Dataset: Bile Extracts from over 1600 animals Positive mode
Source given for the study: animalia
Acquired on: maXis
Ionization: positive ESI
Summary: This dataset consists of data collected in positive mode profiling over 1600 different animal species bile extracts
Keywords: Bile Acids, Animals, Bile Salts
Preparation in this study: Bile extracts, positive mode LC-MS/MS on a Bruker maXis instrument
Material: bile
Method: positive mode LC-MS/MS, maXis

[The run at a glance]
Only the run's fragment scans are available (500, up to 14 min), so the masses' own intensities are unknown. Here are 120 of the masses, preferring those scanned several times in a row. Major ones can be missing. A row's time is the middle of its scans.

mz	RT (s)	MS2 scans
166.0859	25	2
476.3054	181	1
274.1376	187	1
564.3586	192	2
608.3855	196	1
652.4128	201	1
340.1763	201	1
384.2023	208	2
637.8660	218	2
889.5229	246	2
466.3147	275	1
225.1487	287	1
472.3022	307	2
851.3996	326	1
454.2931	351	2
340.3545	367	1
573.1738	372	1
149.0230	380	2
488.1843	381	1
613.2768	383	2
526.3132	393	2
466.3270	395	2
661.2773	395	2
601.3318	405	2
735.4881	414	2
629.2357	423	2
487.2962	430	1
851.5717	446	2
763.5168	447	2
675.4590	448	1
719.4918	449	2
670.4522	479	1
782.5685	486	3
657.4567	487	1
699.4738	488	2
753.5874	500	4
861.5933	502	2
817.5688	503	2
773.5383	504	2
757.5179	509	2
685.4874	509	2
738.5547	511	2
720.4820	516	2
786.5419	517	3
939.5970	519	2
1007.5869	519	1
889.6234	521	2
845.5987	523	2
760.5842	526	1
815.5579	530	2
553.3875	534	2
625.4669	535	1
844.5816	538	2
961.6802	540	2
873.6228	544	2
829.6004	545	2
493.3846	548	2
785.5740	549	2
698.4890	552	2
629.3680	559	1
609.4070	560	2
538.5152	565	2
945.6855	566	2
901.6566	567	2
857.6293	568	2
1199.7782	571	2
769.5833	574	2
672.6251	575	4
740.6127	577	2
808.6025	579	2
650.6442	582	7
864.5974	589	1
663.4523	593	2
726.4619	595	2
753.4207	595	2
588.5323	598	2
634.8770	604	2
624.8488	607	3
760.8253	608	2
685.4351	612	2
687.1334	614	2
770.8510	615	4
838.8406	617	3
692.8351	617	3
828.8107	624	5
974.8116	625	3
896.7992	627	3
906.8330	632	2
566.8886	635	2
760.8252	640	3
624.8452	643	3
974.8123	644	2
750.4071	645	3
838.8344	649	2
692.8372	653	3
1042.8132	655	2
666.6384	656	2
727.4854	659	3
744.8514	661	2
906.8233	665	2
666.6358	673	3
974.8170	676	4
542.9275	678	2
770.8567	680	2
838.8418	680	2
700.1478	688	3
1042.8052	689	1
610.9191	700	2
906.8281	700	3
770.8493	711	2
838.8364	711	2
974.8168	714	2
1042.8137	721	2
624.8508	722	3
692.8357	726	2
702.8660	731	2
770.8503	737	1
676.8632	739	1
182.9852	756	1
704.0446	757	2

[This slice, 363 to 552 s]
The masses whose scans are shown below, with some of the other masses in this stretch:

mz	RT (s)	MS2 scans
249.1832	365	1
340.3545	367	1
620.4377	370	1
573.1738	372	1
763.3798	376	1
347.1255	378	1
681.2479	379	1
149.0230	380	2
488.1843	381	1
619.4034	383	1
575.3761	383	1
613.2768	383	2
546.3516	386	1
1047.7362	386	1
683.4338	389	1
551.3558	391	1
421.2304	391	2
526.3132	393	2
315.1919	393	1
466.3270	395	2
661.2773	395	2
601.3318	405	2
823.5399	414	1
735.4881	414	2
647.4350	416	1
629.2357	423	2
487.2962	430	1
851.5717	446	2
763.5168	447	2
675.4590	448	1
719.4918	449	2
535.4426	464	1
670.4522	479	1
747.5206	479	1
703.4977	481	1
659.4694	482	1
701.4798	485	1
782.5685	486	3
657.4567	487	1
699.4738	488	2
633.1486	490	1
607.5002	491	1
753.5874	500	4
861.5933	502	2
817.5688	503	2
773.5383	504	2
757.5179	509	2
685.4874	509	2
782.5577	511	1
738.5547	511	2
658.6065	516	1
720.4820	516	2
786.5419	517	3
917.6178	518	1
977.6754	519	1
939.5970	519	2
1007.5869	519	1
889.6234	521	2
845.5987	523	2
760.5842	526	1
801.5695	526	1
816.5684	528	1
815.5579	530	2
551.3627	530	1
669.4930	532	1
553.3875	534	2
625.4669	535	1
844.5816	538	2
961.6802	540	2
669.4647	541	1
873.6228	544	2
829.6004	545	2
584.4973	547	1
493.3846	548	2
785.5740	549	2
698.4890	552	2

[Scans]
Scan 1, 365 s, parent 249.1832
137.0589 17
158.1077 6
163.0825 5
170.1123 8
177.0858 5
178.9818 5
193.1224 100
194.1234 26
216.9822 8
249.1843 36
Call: C16H25O2+; most likely C16H24O2 as [M+H]+. No structure assigned. A better scan would help confirm this.
Possible structures for C16H24O2 [M+H]+ (probability):
3',5'-Bis(tert-butyl)-4'-hydroxyacetophenone, CC(=O)c1cc(C(C)(C)C)c(O)c(C(C)(C)C)c1 29%
none of these 71%
Assigned peaks:
249.1843: C16H25O2+ precursor
193.1224: C12H17O2+ loss of C4H8
137.0589: C8H9O2+

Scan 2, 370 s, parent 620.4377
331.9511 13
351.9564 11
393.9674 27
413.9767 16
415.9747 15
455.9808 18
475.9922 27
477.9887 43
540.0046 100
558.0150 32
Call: The ion is C32H62NO10+. A better scan would help confirm this. Much of the strong signal is not assigned to this ion.

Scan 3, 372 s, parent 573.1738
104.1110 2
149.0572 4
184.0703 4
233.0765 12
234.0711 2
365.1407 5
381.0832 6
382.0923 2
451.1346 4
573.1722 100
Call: Candidate ion formulas, none certain: C20H33N2O17+ 0.09.

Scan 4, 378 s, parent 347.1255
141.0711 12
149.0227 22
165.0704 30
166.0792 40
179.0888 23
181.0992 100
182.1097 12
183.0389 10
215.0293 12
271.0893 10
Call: Candidate ion formulas, none certain: C14H23N2O6S+ 0.13.

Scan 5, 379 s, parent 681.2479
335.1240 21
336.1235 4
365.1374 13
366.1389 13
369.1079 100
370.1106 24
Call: Candidate ion formulas, none certain: C31H41N2O15+ 0.09.

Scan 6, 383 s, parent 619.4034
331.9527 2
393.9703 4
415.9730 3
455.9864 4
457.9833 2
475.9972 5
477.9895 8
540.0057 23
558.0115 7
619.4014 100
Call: Ion formula probably C30H60NaO11+.

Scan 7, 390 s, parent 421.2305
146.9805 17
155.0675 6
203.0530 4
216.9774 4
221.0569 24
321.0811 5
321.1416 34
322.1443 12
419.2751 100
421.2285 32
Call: The ion is C18H39NaO7P+.

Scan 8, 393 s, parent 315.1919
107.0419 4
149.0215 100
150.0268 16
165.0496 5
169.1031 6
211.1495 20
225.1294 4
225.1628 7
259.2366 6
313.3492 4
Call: Ion formula probably C18H28NaO3+. This ion alone may not settle the call.

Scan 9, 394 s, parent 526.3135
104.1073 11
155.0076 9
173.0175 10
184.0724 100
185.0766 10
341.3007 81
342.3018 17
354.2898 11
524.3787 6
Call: A weak lead: LPS 18:0, C24H48NO9P, [M+H]+.
Assigned peaks:
341.3007: C21H41O3+
184.0724: C5H15NO4P+
104.1073: C5H14NO+

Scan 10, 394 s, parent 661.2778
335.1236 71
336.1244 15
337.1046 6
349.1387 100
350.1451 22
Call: Unassigned.

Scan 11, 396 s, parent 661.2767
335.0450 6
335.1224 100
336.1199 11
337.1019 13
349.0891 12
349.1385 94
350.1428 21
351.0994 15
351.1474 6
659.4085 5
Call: Not annotated.

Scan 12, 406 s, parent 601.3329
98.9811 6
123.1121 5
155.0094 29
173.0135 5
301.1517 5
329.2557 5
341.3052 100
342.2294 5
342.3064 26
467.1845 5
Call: Likely the lipid LPI 18:0 (C27H53O12P, [M+H]+).
Assigned peaks:
341.3052: C21H41O3+
301.1517: C15H26O4P+
155.0094: C3H8O5P+

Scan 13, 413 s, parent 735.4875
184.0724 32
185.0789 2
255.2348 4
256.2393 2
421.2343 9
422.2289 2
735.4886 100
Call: Ion formula probably C37H72N2O10P+. This ion alone may not settle the call.
Assigned peaks:
735.4886: C37H72N2O10P+ precursor
422.2289: C19H37NO7P+
421.2343: C20H38O7P+
185.0789: C9H13O4+
184.0724: C5H15NO4P+

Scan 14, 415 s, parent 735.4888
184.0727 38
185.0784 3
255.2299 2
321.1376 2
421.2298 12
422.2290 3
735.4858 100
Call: Ion formula probably C37H72N2O10P+. This ion alone may not settle the call.
Assigned peaks:
735.4858: C37H72N2O10P+ precursor
422.2290: C19H37NO7P+
255.2299: C16H31O2+

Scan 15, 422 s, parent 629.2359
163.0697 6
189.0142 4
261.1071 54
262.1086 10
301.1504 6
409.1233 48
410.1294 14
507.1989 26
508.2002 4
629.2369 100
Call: Ion formula probably C34H38NaO10+. A better scan would help confirm this.
Assigned peaks:
629.2369: C34H38NaO10+ precursor
301.1504: C11H25O9+
261.1071: C13H18NaO4+
189.0142: C8H6NaO4+

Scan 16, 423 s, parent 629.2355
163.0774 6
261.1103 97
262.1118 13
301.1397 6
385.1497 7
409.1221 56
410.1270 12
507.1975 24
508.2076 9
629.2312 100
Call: C34H38NaO10+; most likely C34H38O10 as [M+Na]+. No structure assigned. A better scan would help confirm this.

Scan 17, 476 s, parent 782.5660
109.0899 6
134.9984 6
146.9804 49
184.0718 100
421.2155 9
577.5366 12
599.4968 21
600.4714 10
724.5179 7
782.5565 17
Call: Likely the lipid PC 36:4 (C44H80NO8P, [M+H]+).
Assigned peaks:
782.5565: C44H81NO8P+ precursor
724.5179: C41H75NO7P+ loss of C3H6O
577.5366: C41H69O+
184.0718: C5H15NO4P+

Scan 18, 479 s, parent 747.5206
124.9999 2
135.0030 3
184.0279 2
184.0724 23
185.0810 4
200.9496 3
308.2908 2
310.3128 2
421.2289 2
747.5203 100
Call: Ion formula probably C39H76N2O9P+.
Assigned peaks:
747.5203: C39H76N2O9P+ precursor
308.2908: C20H38NO+
184.0724: C5H15NO4P+
135.0030: C2H3N2O5+
124.9999: C2H6O4P+

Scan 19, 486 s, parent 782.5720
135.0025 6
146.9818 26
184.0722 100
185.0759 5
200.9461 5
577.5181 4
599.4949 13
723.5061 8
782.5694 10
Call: Ion formula probably C42H82NNaO8P+. A better scan would help confirm this.

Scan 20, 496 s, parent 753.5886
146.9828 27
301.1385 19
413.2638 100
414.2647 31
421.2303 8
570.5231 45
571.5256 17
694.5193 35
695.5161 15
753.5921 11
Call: Ion formula probably C41H83N2NaO6P+.

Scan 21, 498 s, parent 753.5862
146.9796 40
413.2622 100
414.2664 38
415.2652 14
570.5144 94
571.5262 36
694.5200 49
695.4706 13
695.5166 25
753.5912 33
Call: Ion formula probably C41H83N2NaO6P+. Class: Sphingolipids.

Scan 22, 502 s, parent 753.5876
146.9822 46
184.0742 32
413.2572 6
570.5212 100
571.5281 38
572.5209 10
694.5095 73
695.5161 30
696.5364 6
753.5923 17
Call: Ion formula probably C41H83N2NaO6P+. A better scan would help confirm this.
Assigned peaks:
753.5923: C41H83N2NaO6P+ precursor
694.5095: C38H74NNaO6P+ loss of C3H9N

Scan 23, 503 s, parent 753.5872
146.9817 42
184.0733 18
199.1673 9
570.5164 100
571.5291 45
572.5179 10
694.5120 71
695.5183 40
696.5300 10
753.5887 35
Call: Ion formula probably C41H83N2NaO6P+. A better scan would help confirm this.
Assigned peaks:
753.5887: C41H83N2NaO6P+ precursor
696.5300: C38H76NNaO6P+ loss of C3H7N
694.5120: C38H74NNaO6P+ loss of C3H9N
199.1673: C12H23O2+

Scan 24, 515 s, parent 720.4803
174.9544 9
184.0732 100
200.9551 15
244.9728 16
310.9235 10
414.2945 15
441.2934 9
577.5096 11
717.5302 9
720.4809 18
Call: A weak lead: PS 31:1, C37H70NO10P, [M+H]+.
Assigned peaks:
720.4809: C37H71NO10P+ precursor
441.2934: C21H46O7P+
414.2945: C19H45NO6P+

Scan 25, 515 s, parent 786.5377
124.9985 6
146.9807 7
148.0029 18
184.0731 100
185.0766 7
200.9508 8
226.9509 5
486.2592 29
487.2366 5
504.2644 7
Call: Ion formula probably C46H77NO7P+. This ion alone may not settle the call.
Assigned peaks:
486.2592: C24H41NO7P+
124.9985: C2H6O4P+

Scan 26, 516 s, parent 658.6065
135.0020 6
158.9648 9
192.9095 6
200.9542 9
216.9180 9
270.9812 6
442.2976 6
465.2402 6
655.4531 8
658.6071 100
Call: Ion formula probably C41H81NNaO3+. This ion alone may not settle the call.

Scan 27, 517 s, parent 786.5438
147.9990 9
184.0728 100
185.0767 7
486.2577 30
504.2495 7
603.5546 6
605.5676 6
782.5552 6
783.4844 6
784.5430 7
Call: Ion formula probably C46H77NO7P+. This ion alone may not settle the call.
Assigned peaks:
605.5676: C43H73O+
504.2495: C27H39NO6P+
486.2577: C24H41NO7P+

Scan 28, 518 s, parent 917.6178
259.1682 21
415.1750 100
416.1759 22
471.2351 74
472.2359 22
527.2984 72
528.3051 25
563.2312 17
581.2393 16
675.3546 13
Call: [M+H]+ of C56H84O10; best candidate, uncertain: CC(C)(C)c1cc(CCC(=O)OCC(CO)(COC(=O)CCc2cc(C(C)(C)C)c(O)c(C(C)(C)C)c2)COC(=O)CCc2cc(C(C)(C)C)c(O)c(C(C)(C)C)c2)cc(C(C)(C)C)c1O. A better scan would help confirm this.
Possible structures for C56H84O10 [M+H]+ (probability):
CC(C)(C)c1cc(CCC(=O)OCC(CO)(COC(=O)CCc2cc(C(C)(C)C)c(O)c(C(C)(C)C)c2)COC(=O)CCc2cc(C(C)(C)C)c(O)c(C(C)(C)C)c2)cc(C(C)(C)C)c1O 59%
none of these 41%
Assigned peaks:
675.3546: C40H51O9+
581.2393: C32H37O10+
527.2984: C31H43O7+
471.2351: C27H35O7+
415.1750: C23H27O7+
259.1682: C17H23O2+

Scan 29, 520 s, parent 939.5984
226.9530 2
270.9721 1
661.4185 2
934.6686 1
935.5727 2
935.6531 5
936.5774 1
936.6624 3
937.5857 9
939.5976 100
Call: Comes out with scan 28, and the two masses fit one molecule, C56H84O10, as [M+H]+ there and [M+Na]+ here. Going by this scan only: Ion formula probably C51H88O13P+. A better scan would help confirm this.

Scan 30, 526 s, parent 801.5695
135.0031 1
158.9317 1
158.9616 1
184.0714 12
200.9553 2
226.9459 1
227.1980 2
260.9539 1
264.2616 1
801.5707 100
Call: Ion formula probably C43H82N2O9P+.
Assigned peaks:
801.5707: C43H82N2O9P+ precursor
227.1980: C14H27O2+
184.0714: C5H15NO4P+
135.0031: C2H3N2O5+

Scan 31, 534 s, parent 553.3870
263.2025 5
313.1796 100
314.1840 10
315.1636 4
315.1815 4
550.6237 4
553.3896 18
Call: Ion formula probably C30H58NaO5S+.
Possible structures for C30H58O5S [M+Na]+ (probability):
Didodecyl 3,3'-sulphinylbispropionate, CCCCCCCCCCCCOC(=O)CC[S+]([O-])CCC(=O)OCCCCCCCCCCCC 35%
none of these 65%
Assigned peaks:
553.3896: C30H58NaO5S+ precursor
315.1636: C16H27O4S+
263.2025: C14H31O2S+

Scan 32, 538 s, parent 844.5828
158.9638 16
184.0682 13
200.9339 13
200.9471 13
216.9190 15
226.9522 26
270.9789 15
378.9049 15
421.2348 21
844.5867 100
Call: Ion formula probably C47H84NNaO8P+. This ion alone may not settle the call.

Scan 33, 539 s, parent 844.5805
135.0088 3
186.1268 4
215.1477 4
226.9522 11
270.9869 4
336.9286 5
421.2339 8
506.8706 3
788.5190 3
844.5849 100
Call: Ion formula probably C47H84NNaO8P+. This ion alone may not settle the call.

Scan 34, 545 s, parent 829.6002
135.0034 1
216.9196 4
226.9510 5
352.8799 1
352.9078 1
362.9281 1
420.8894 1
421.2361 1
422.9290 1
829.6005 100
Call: Ion formula probably C45H86N2O9P+. This ion alone may not settle the call.

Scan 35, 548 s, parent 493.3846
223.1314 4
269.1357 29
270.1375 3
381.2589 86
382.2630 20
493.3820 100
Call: C28H54NaO5+; most likely C28H54O5 as [M+Na]+. No structure assigned.
Possible structures for C28H54O5 [M+Na]+ (probability):
2-ethylhexyl 6-[6-(2-ethylhexoxy)-6-oxohexoxy]hexanoate, CCCCC(CC)COC(=O)CCCCCOCCCCCC(=O)OCC(CC)CCCC 21%
CCCCC(CC)COC(=O)CC(OCC(CC)CCCC)C(=O)OCC(CC)CCCC (in silico) 3%
none of these 76%
Assigned peaks:
493.3820: C28H54NaO5+ precursor
381.2589: C20H38NaO5+

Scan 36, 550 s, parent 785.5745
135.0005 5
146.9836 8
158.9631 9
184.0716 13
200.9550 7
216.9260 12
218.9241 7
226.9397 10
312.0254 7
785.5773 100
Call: Ion formula probably C43H82N2O8P+. This ion alone may not settle the call.

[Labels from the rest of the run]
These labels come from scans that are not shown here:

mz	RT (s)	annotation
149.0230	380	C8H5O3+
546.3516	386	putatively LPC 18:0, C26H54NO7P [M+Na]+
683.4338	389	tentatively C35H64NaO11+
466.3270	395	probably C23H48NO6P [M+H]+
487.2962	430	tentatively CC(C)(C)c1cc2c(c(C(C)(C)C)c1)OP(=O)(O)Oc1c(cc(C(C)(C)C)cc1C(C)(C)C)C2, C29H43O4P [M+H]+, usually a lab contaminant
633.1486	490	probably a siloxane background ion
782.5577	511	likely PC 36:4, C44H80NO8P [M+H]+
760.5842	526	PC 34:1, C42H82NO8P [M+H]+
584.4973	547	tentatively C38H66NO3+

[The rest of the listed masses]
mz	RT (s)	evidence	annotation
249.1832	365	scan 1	probably C16H24O2 [M+H]+
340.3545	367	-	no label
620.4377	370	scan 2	probably C32H62NO10+ (the spectrum may be mixed)
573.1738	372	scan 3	no label
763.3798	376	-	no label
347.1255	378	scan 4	no label
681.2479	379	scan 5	no label
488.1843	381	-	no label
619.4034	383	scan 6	tentatively C30H60NaO11+
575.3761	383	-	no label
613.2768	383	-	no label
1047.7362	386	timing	probably [2M+H]+ of the molecule that gives 546.3516 (putatively LPC 18:0)
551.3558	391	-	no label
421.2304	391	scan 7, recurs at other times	probably C18H39NaO7P+ (perhaps background, or a peak's tail)
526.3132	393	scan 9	tentatively LPS 18:0, C24H48NO9P [M+H]+
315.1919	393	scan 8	tentatively C18H28NaO3+
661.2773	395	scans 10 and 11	no label
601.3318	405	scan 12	likely LPI 18:0, C27H53O12P [M+H]+
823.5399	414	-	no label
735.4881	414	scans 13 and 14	tentatively C37H72N2O10P+
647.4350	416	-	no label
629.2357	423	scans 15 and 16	probably C34H38O10 [M+Na]+
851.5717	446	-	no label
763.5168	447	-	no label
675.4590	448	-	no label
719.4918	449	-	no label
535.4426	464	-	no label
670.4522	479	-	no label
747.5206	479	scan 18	tentatively C39H76N2O9P+
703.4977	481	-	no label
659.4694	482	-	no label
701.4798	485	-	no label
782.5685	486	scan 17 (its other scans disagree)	likely PC 36:4, C44H80NO8P [M+H]+
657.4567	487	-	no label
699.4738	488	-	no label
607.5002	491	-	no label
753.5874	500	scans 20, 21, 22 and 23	tentatively C41H83N2NaO6P+
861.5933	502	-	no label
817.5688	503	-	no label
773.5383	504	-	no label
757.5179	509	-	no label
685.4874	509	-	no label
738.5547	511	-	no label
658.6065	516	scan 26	tentatively C41H81NNaO3+
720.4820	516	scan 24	tentatively PS 31:1, C37H70NO10P [M+H]+
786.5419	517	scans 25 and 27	tentatively C46H77NO7P+
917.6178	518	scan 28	tentatively CC(C)(C)c1cc(CCC(=O)OCC(CO)(COC(=O)CCc2cc(C(C)(C)C)c(O)c(C(C)(C)C)c2)COC(=O)CCc2cc(C(C)(C)C)c(O)c(C(C)(C)C)c2)cc(C(C)(C)C)c1O, C56H84O10 [M+H]+, usually a lab contaminant
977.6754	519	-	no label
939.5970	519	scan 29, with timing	tentatively C51H88O13P+, though it may just be [M+Na]+ of the molecule that gives 917.6178 (C56H84O10), usually a lab contaminant
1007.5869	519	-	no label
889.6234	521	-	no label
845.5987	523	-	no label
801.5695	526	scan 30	tentatively C43H82N2O9P+
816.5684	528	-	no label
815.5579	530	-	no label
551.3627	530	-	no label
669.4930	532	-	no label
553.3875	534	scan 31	tentatively C30H58NaO5S+
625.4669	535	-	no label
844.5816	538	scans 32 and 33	tentatively C47H84NNaO8P+
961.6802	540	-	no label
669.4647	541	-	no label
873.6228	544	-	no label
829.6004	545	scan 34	tentatively C45H86N2O9P+
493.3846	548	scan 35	probably C28H54O5 [M+Na]+
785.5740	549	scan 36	tentatively C43H82N2O8P+
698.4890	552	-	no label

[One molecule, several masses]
- At 386 s, 2 masses probably come from one molecule, putatively LPC 18:0 (C26H54NO7P): 546.3516 [M+Na]+ and 1047.7362 [2M+H]+.